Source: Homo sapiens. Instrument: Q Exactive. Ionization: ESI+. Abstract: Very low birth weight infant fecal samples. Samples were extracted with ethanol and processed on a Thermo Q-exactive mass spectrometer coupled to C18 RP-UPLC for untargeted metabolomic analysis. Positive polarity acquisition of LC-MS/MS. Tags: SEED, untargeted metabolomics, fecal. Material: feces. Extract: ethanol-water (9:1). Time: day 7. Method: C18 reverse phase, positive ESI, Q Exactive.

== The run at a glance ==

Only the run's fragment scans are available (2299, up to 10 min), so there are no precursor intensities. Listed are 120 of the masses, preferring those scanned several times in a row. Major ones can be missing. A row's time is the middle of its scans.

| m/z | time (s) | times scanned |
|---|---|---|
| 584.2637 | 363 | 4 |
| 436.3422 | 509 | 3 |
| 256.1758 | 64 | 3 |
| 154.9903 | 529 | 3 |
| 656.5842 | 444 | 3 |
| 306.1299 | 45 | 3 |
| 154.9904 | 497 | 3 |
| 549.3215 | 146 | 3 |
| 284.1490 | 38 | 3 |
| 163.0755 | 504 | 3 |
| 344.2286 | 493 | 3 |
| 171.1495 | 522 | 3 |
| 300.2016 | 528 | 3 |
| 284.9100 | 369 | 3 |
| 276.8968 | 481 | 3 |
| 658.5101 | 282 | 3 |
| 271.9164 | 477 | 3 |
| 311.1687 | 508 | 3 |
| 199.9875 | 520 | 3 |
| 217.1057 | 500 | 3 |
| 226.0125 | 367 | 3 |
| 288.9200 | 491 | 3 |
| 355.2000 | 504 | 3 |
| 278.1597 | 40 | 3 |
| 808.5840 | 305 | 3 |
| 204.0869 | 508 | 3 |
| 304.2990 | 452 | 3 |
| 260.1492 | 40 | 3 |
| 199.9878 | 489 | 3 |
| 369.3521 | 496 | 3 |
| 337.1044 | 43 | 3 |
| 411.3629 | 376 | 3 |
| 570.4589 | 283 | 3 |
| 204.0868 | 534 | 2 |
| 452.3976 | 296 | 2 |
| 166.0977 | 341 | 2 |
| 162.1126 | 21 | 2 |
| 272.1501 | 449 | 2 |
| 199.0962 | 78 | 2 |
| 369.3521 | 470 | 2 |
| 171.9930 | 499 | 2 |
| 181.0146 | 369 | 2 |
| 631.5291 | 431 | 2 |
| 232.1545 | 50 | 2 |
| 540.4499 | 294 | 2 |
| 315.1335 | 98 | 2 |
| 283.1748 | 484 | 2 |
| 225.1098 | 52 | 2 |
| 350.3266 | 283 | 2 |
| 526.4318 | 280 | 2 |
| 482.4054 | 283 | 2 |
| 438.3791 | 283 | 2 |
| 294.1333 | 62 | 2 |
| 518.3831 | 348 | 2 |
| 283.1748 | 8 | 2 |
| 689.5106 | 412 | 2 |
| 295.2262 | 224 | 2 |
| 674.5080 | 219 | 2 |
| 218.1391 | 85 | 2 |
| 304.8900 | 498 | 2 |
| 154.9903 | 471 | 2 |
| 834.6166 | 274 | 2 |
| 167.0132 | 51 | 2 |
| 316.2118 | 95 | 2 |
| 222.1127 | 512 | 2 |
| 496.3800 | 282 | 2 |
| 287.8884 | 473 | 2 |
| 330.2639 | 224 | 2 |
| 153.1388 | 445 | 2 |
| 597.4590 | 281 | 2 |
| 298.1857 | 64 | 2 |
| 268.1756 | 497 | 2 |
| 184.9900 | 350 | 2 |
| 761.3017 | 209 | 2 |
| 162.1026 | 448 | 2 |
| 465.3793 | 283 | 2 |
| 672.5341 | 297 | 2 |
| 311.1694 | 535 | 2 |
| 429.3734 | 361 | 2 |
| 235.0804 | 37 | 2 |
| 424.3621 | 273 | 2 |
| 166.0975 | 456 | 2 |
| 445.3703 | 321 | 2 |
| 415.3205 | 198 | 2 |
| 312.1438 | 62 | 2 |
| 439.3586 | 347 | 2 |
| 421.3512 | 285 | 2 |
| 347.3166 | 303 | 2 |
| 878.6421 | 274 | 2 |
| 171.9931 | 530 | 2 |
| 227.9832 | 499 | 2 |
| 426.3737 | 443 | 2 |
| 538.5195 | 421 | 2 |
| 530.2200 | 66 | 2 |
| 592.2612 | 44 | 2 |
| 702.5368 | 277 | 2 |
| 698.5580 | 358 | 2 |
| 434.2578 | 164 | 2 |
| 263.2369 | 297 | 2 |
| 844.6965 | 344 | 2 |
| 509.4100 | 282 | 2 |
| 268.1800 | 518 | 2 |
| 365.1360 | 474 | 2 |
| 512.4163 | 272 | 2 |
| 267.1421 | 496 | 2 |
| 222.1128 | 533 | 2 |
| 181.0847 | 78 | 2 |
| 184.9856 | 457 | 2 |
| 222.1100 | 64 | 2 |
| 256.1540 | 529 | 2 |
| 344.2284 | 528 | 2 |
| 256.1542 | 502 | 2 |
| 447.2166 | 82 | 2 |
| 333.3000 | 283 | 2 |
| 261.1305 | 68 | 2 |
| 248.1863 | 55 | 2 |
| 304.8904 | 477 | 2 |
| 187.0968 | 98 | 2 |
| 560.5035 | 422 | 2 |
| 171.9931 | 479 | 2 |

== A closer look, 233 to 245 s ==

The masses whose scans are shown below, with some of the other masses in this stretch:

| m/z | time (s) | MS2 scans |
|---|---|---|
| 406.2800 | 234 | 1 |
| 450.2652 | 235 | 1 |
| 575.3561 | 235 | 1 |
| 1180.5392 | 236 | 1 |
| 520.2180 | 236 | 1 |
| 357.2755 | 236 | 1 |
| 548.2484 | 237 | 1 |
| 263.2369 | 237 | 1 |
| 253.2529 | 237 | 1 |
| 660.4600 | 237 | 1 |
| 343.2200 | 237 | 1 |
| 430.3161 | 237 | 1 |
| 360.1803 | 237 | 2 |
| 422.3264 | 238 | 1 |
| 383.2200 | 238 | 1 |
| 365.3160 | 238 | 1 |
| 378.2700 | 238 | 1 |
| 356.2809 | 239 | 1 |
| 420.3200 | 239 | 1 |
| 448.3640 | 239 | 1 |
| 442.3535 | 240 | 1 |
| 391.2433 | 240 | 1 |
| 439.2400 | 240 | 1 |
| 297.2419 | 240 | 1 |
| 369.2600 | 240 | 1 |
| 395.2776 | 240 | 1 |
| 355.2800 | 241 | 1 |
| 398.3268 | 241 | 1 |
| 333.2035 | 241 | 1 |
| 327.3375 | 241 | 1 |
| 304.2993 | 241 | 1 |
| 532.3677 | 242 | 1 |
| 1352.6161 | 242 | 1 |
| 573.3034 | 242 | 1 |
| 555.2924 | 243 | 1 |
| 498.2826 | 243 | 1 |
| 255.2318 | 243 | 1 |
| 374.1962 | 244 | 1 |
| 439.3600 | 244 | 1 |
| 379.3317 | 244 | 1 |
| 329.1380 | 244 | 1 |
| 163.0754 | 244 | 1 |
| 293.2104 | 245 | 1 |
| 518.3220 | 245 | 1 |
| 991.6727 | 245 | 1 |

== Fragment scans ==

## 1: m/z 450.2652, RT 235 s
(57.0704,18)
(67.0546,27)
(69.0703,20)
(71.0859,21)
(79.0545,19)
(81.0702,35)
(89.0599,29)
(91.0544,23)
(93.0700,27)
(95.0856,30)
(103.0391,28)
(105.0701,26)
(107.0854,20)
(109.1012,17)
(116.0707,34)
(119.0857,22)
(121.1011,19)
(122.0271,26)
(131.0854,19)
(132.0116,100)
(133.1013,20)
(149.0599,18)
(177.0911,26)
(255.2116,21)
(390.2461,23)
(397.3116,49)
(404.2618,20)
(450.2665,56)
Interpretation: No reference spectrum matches. Formula: undetermined. Neutral losses: CH2O2 to 404.2618, C2H4O2 to 390.2461. Small ions: 133.1013 C10H13+, 131.0854 C10H11+, 121.1011 C9H13+, 119.0857 C9H11+, 116.0707 C5H10NO2+, 109.1012 C8H13+, 107.0854 C8H11+, 105.0701 C8H9+, 103.0391 C4H7O3+, 95.0856 C7H11+, 93.0700 C7H9+, 91.0544 C7H7+, 89.0599 C4H9O2+, 81.0702 C6H9+, 79.0545 C6H7+, 71.0859 C5H11+, 69.0703 C5H9+, 67.0546 C5H7+, 57.0704 C4H9+. Commonly read as 91.0544 (benzyl or tropylium), 89.0599 (polyethylene glycol unit), though other structures fit.

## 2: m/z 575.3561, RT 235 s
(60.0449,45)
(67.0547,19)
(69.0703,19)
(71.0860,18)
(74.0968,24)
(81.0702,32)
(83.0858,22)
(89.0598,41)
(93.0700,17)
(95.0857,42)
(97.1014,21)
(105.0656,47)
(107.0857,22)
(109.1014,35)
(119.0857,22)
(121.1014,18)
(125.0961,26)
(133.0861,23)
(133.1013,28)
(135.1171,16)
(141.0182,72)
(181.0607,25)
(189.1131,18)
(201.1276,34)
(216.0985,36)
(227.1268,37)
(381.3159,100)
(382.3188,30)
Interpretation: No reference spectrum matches. Formula: undetermined. Small ions: 135.1171 C10H15+, 133.1013 C10H13+, 121.1014 C9H13+, 119.0857 C9H11+, 109.1014 C8H13+, 107.0857 C8H11+, 105.0656 C3H9N2O2+, 97.1014 C7H13+, 95.0857 C7H11+, 93.0700 C7H9+, 89.0598 C4H9O2+, 83.0858 C6H11+, 81.0702 C6H9+, 74.0968 C4H12N+, 71.0860 C5H11+, 69.0703 C5H9+, 67.0547 C5H7+, 60.0449 C2H6NO+. Commonly read as 89.0598 (polyethylene glycol unit), though other structures fit.

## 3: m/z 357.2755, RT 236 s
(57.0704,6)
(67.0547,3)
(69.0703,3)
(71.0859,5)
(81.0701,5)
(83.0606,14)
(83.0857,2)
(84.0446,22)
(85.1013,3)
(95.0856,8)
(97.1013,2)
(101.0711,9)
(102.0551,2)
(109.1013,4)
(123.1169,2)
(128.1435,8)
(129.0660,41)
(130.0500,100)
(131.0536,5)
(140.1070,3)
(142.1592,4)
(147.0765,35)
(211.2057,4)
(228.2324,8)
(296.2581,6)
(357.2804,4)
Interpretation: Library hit: Gln-C14:0; C19H36N2O4; [M+H]+; CCCCCCCCCCCCCC(=O)NC(CCC(N)=O)C(=O)O. Chain, branch and double-bond positions are not determined.
Peak formulas, by exact mass: 81.0701 = C6H9+; 83.0606 = C4H7N2+; 83.0857 = C6H11+; 84.0446 = C4H6NO+; 85.1013 = C6H13+; 95.0856 = C7H11+; 97.1013 = C7H13+; 101.0711 = C4H9N2O+; 102.0551 = C4H8NO2+; 109.1013 = C8H13+; 123.1169 = C9H15+; 129.0660 = C5H9N2O2+; 130.0500 = C5H8NO3+; 147.0765 = C5H11N2O3+; 211.2057 = C14H27O+ (loss of C5H10N2O3); 228.2324 = C14H30NO+ (loss of C5H7NO3)

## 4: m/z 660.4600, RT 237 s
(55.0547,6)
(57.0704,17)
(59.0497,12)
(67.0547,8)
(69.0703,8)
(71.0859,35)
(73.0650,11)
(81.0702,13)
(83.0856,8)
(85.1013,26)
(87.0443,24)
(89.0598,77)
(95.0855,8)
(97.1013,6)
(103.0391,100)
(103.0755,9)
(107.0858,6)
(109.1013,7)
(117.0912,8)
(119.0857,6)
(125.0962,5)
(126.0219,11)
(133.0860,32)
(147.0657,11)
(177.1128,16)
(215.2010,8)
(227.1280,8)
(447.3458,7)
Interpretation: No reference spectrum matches. Tentative formulas, best first: C35H67NO8P+ 0.62. If right, neutral C35H66NO8P, [M+H]+. Under C35H67NO8P+: fragment formulas: 447.3458 C28H47O4+, 227.1280 C12H19O4+, 215.2010 C13H27O2+, 147.0657 C6H11O4+, 125.0962 C8H13O+, 119.0857 C9H11+, 117.0912 C6H13O2+, 109.1013 C8H13+, 107.0858 C8H11+, 103.0755 C5H11O2+, 103.0391 C4H7O3+, 97.1013 C7H13+, 95.0855 C7H11+, 87.0443 C4H7O2+, 85.1013 C6H13+, 83.0856 C6H11+, 81.0702 C6H9+, 73.0650 C4H9O+, 71.0859 C5H11+, 69.0703 C5H9+, 67.0547 C5H7+, 59.0497 C3H7O+, 57.0704 C4H9+, 55.0547 C4H7+.

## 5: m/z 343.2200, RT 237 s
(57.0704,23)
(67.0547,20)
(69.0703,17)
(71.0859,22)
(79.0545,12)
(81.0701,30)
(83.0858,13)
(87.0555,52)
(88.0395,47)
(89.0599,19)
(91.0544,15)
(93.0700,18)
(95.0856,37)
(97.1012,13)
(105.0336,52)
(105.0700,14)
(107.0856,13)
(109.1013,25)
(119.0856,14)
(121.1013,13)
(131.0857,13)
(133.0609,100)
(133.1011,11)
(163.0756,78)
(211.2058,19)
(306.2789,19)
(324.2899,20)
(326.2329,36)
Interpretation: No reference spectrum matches. Formula: undetermined. Small ions: 133.1011 C10H13+, 131.0857 C10H11+, 121.1013 C9H13+, 119.0856 C9H11+, 109.1013 C8H13+, 107.0856 C8H11+, 105.0700 C8H9+, 97.1012 C7H13+, 95.0856 C7H11+, 93.0700 C7H9+, 91.0544 C7H7+, 89.0599 C4H9O2+, 88.0395 C3H6NO2+, 87.0555 C3H7N2O+, 83.0858 C6H11+, 81.0701 C6H9+, 79.0545 C6H7+, 71.0859 C5H11+, 69.0703 C5H9+, 67.0547 C5H7+, 57.0704 C4H9+. Commonly read as 89.0599 (polyethylene glycol unit), though other structures fit.

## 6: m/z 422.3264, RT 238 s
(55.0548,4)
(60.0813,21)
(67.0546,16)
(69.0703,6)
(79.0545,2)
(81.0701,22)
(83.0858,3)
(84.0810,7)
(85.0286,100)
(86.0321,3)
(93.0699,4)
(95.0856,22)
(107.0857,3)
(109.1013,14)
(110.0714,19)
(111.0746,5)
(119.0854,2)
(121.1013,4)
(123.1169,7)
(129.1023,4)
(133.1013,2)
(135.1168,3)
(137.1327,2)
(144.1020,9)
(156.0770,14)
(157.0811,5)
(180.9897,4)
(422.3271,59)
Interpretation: Ion formula C25H44NO4+; adduct and structure open. Likely class: Fatty Acyls.
Peak formulas, by exact mass: 60.0813 = C3H10N+; 67.0546 = C5H7+; 69.0703 = C5H9+; 81.0701 = C6H9+; 84.0810 = C5H10N+; 85.0286 = C4H5O2+; 93.0699 = C7H9+; 95.0856 = C7H11+; 109.1013 = C8H13+; 121.1013 = C9H13+; 123.1169 = C9H15+; 144.1020 = C7H14NO2+; 422.3271 = C25H44NO4+ precursor

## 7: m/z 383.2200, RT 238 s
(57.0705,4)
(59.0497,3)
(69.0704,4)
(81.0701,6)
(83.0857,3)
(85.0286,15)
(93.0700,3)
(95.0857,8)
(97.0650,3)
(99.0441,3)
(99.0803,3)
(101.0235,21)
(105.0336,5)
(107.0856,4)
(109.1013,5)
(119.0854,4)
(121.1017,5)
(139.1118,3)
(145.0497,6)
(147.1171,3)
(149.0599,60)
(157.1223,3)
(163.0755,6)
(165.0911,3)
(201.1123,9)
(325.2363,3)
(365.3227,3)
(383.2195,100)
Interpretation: C22H32NaO4+; most likely C22H32O4 as [M+Na]+. No structure assigned.
Peak formulas, by exact mass: 57.0705 = C4H9+; 59.0497 = C3H7O+; 69.0704 = C5H9+; 81.0701 = C6H9+; 83.0857 = C6H11+; 85.0286 = C4H5O2+; 93.0700 = C7H9+; 95.0857 = C7H11+; 97.0650 = C6H9O+; 99.0441 = C5H7O2+; 99.0803 = C6H11O+; 101.0235 = C4H5O3+; 105.0336 = C7H5O+; 107.0856 = C8H11+; 109.1013 = C8H13+; 119.0854 = C9H11+; 121.1017 = C9H13+; 139.1118 = C9H15O+; 145.0497 = C6H9O4+; 147.1171 = C11H15+; 149.0599 = C9H9O2+; 157.1223 = C9H17O2+; 163.0755 = C10H11O2+; 165.0911 = C10H13O2+; 201.1123 = C10H17O4+ (loss of C12H15Na); 383.2195 = C22H32NaO4+ precursor

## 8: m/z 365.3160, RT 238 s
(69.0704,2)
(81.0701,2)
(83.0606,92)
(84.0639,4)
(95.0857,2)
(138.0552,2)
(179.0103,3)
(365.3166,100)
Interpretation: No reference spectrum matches. Tentative formulas, best first: C22H41N2O2+ 0.42. Small ions: 83.0606 C4H7N2+.

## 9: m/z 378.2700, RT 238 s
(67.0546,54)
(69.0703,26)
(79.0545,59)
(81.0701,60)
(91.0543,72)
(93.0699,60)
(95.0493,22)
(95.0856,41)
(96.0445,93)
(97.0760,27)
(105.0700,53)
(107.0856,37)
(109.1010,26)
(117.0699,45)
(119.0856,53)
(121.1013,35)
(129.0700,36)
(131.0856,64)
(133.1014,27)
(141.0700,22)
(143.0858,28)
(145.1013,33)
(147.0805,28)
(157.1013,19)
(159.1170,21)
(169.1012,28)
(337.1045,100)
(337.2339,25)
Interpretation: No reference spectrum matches. Formula: undetermined. Small ions: 169.1012 C13H13+, 159.1170 C12H15+, 157.1013 C12H13+, 145.1013 C11H13+, 143.0858 C11H11+, 141.0700 C11H9+, 133.1014 C10H13+, 131.0856 C10H11+, 129.0700 C10H9+, 121.1013 C9H13+, 119.0856 C9H11+, 117.0699 C9H9+, 109.1010 C8H13+, 107.0856 C8H11+, 105.0700 C8H9+, 97.0760 C5H9N2+, 95.0856 C7H11+, 93.0699 C7H9+, 91.0543 C7H7+, 81.0701 C6H9+, 79.0545 C6H7+, 69.0703 C5H9+, 67.0546 C5H7+. Commonly read as 91.0543 (benzyl or tropylium), though other structures fit.

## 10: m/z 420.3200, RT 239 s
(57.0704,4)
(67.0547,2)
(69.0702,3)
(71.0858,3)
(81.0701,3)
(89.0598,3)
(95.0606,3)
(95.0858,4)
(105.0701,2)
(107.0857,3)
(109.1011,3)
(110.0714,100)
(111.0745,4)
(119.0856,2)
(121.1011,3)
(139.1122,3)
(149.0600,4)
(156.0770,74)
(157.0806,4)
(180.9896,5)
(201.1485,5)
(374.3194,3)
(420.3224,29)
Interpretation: Tentatively the lipid FA 18:1 amide of histidine (C24H41N3O3, [M+H]+).
Peak formulas, by exact mass: 57.0704 = C4H9+; 95.0858 = C7H11+; 110.0714 = C5H8N3+; 156.0770 = C6H10N3O2+; 201.1485 = C11H21O3+; 420.3224 = C24H42N3O3+ precursor

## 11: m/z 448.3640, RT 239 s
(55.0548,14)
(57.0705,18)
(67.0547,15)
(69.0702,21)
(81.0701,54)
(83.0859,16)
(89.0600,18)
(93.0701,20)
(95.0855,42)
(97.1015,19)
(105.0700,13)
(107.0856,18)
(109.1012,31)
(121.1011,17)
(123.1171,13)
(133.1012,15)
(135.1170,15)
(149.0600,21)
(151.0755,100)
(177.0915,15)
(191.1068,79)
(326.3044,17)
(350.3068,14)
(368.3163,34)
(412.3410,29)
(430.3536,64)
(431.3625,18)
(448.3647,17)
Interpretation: Best ion formula, uncertain: C24H50NO6+.
Peak formulas, by exact mass: 55.0548 = C4H7+; 57.0705 = C4H9+; 67.0547 = C5H7+; 69.0702 = C5H9+; 81.0701 = C6H9+; 83.0859 = C6H11+; 93.0701 = C7H9+; 95.0855 = C7H11+; 97.1015 = C7H13+; 105.0700 = C8H9+; 107.0856 = C8H11+; 109.1012 = C8H13+; 121.1011 = C9H13+; 123.1171 = C9H15+; 133.1012 = C10H13+; 135.1170 = C10H15+; 149.0600 = C9H9O2+; 151.0755 = C9H11O2+; 177.0915 = C11H13O2+; 191.1068 = C12H15O2+; 326.3044 = C20H40NO2+ (loss of C4H10O4); 350.3068 = C22H40NO2+; 368.3163 = C22H42NO3+; 412.3410 = C24H46NO4+ (loss of 2 H2O); 430.3536 = C24H48NO5+ (loss of H2O); 448.3647 = C24H50NO6+ precursor

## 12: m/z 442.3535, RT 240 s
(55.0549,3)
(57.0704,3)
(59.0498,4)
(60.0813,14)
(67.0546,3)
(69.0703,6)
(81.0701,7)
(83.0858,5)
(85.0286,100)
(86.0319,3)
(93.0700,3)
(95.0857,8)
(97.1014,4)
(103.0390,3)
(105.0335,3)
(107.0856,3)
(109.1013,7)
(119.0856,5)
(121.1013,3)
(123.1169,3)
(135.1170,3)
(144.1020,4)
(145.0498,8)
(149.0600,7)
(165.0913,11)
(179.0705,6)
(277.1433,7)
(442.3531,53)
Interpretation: CAR 18:1;O, C25H47NO5, [M+H]+; acylcarnitine by its class-specific fragments.
Peak formulas, by exact mass: 60.0813 = C3H10N+; 69.0703 = C5H9+; 81.0701 = C6H9+; 83.0858 = C6H11+; 85.0286 = C4H5O2+; 95.0857 = C7H11+; 109.1013 = C8H13+; 119.0856 = C9H11+; 144.1020 = C7H14NO2+; 145.0498 = C6H9O4+; 149.0600 = C9H9O2+; 165.0913 = C10H13O2+; 179.0705 = C10H11O3+; 442.3531 = C25H48NO5+ precursor

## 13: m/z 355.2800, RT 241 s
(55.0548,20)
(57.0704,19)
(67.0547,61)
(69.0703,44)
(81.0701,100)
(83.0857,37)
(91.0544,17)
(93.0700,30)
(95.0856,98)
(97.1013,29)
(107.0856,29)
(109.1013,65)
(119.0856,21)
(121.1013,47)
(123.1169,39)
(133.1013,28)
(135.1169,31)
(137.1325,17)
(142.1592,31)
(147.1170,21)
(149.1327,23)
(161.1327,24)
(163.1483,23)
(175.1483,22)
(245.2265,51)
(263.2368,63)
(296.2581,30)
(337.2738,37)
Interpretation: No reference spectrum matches. Formula: undetermined. Small ions: 163.1483 C12H19+, 149.1327 C11H17+, 147.1170 C11H15+, 142.1592 C9H20N+, 137.1325 C10H17+, 135.1169 C10H15+, 133.1013 C10H13+, 123.1169 C9H15+, 121.1013 C9H13+, 119.0856 C9H11+, 109.1013 C8H13+, 107.0856 C8H11+, 97.1013 C7H13+, 95.0856 C7H11+, 93.0700 C7H9+, 91.0544 C7H7+, 83.0857 C6H11+, 81.0701 C6H9+, 69.0703 C5H9+, 67.0547 C5H7+, 57.0704 C4H9+, 55.0548 C4H7+. Commonly read as 91.0544 (benzyl or tropylium), though other structures fit.

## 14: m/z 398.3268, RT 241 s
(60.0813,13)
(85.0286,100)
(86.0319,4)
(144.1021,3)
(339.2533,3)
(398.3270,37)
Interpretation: Ion formula C23H44NO4+; adduct and structure open. Likely class: Fatty Acyls.
Peak formulas, by exact mass: 60.0813 = C3H10N+; 85.0286 = C4H5O2+; 398.3270 = C23H44NO4+ precursor

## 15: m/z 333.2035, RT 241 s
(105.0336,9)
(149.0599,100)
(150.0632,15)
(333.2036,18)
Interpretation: Ion formula C18H30NaO4+; adduct and structure open. This ion alone may not settle the call.
Peak formulas, by exact mass: 105.0336 = C7H5O+; 149.0599 = C9H9O2+; 333.2036 = C18H30NaO4+ precursor

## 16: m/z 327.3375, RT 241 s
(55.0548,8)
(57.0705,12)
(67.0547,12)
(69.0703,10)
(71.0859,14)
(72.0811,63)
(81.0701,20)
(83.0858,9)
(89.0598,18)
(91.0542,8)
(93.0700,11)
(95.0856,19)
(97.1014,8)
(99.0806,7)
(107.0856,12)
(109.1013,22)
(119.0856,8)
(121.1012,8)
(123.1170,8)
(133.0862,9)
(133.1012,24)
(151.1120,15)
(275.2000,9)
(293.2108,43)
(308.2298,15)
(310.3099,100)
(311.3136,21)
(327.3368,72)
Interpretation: C20H43N2O+; most likely C20H42N2O as [M+H]+. No structure assigned. Likely class: Fatty Acyls.
Peak formulas, by exact mass: 55.0548 = C4H7+; 57.0705 = C4H9+; 67.0547 = C5H7+; 69.0703 = C5H9+; 71.0859 = C5H11+; 72.0811 = C4H10N+; 81.0701 = C6H9+; 83.0858 = C6H11+; 91.0542 = C7H7+; 93.0700 = C7H9+; 95.0856 = C7H11+; 97.1014 = C7H13+; 99.0806 = C6H11O+; 107.0856 = C8H11+; 109.1013 = C8H13+; 119.0856 = C9H11+; 121.1012 = C9H13+; 123.1170 = C9H15+; 133.1012 = C10H13+; 151.1120 = C10H15O+; 310.3099 = C20H40NO+ (loss of NH3); 327.3368 = C20H43N2O+ precursor

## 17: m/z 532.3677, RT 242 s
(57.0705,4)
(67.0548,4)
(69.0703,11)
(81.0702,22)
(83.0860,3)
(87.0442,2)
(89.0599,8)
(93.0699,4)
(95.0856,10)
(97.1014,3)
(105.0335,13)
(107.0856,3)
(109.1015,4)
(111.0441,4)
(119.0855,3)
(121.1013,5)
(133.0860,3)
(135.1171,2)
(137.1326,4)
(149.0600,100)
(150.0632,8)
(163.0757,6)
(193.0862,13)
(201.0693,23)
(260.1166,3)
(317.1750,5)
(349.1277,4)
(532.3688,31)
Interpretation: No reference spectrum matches. Formula: undetermined. Small ions: 121.1013 C9H13+, 95.0856 C7H11+, 89.0599 C4H9O2+, 81.0702 C6H9+, 69.0703 C5H9+.

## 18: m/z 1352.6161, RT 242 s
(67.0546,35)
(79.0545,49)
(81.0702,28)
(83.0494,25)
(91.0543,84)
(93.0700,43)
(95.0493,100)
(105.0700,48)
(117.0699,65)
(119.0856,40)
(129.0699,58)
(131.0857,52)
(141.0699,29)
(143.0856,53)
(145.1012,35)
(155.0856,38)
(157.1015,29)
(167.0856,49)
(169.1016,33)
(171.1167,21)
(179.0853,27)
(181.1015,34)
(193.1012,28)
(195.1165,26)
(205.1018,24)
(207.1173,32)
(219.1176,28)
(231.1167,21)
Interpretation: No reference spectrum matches. Formula: undetermined. Small ions: 171.1167 C13H15+, 169.1016 C13H13+, 157.1015 C12H13+, 155.0856 C12H11+, 145.1012 C11H13+, 143.0856 C11H11+, 141.0699 C11H9+, 131.0857 C10H11+, 129.0699 C10H9+, 119.0856 C9H11+, 117.0699 C9H9+, 105.0700 C8H9+, 93.0700 C7H9+, 91.0543 C7H7+, 81.0702 C6H9+, 79.0545 C6H7+, 67.0546 C5H7+. Commonly read as 91.0543 (benzyl or tropylium), though other structures fit.

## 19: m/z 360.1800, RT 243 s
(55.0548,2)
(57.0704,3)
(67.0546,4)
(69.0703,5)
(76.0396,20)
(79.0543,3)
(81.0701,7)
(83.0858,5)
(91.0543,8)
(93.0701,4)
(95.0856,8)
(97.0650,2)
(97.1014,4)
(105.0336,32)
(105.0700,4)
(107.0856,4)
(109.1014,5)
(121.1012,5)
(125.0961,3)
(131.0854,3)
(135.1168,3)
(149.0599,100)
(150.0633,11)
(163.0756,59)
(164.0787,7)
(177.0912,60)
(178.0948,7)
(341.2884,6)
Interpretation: Best ion formula, uncertain: C20H26NO5+.
Peak formulas, by exact mass: 67.0546 = C5H7+; 69.0703 = C5H9+; 81.0701 = C6H9+; 83.0858 = C6H11+; 91.0543 = C7H7+; 93.0701 = C7H9+; 95.0856 = C7H11+; 105.0336 = C7H5O+; 105.0700 = C8H9+; 107.0856 = C8H11+; 109.1014 = C8H13+; 121.1012 = C9H13+; 149.0599 = C9H9O2+; 163.0756 = C10H11O2+ (loss of C10H15NO3); 177.0912 = C11H13O2+ (loss of C9H13NO3)

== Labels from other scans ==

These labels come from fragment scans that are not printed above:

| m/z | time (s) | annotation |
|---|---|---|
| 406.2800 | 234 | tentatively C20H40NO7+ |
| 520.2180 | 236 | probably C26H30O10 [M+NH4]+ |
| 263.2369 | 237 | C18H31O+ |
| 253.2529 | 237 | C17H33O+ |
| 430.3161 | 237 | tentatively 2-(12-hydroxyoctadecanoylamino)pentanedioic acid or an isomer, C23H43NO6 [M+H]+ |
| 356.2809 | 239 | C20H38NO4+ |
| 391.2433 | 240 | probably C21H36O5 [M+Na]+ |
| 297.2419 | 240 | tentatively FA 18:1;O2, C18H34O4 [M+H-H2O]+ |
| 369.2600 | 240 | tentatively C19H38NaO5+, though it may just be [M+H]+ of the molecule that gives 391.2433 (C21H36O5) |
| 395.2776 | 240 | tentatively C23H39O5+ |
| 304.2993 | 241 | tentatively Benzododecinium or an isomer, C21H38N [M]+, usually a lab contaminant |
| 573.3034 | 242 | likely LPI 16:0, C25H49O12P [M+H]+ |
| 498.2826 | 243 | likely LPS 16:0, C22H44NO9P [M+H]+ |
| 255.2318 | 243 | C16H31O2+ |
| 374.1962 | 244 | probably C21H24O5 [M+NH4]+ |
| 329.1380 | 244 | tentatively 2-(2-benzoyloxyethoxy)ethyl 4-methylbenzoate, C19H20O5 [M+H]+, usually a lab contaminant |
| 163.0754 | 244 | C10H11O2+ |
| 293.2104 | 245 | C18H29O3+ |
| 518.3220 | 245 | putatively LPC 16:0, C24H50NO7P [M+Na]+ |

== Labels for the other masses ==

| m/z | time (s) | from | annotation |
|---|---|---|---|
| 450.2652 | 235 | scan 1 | unassigned |
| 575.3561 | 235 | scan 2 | unassigned |
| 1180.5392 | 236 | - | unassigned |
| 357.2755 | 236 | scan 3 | putatively Gln-C14:0 or an isomer, C19H36N2O4 [M+H]+ |
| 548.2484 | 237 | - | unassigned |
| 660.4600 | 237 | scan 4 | unassigned |
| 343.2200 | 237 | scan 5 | unassigned |
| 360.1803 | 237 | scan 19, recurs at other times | tentatively C20H26NO5+ (perhaps background, or a peak's tail) |
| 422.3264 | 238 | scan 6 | C25H44NO4+ |
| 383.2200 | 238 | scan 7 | probably C22H32O4 [M+Na]+ |
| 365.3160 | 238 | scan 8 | unassigned |
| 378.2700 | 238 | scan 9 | unassigned |
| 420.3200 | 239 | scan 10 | tentatively FA 18:1 amide of histidine, C24H41N3O3 [M+H]+ |
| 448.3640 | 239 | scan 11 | tentatively C24H50NO6+ |
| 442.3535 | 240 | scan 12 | CAR 18:1;O, C25H47NO5 [M+H]+ |
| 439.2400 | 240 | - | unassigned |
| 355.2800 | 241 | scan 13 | unassigned |
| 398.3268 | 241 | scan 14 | C23H44NO4+ |
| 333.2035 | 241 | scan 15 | probably C18H30NaO4+ |
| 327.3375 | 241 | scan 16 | probably C20H42N2O [M+H]+ |
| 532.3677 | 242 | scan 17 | unassigned |
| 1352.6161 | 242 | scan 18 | unassigned |
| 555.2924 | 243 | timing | probably [M+H-H2O]+ of the molecule that gives 573.3034 (likely LPI 16:0) |
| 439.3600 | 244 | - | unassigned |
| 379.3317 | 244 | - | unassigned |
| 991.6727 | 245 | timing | probably [2M+H]+ of the molecule that gives 518.3220 (putatively LPC 16:0) |

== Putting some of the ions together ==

- At 242 s, 2 masses probably come from one molecule, likely LPI 16:0 (C25H49O12P): 573.3034 [M+H]+ and 555.2924 [M+H-H2O]+.
- At 245 s, 2 masses probably come from one molecule, putatively LPC 16:0 (C24H50NO7P): 518.3220 [M+Na]+ and 991.6727 [2M+H]+.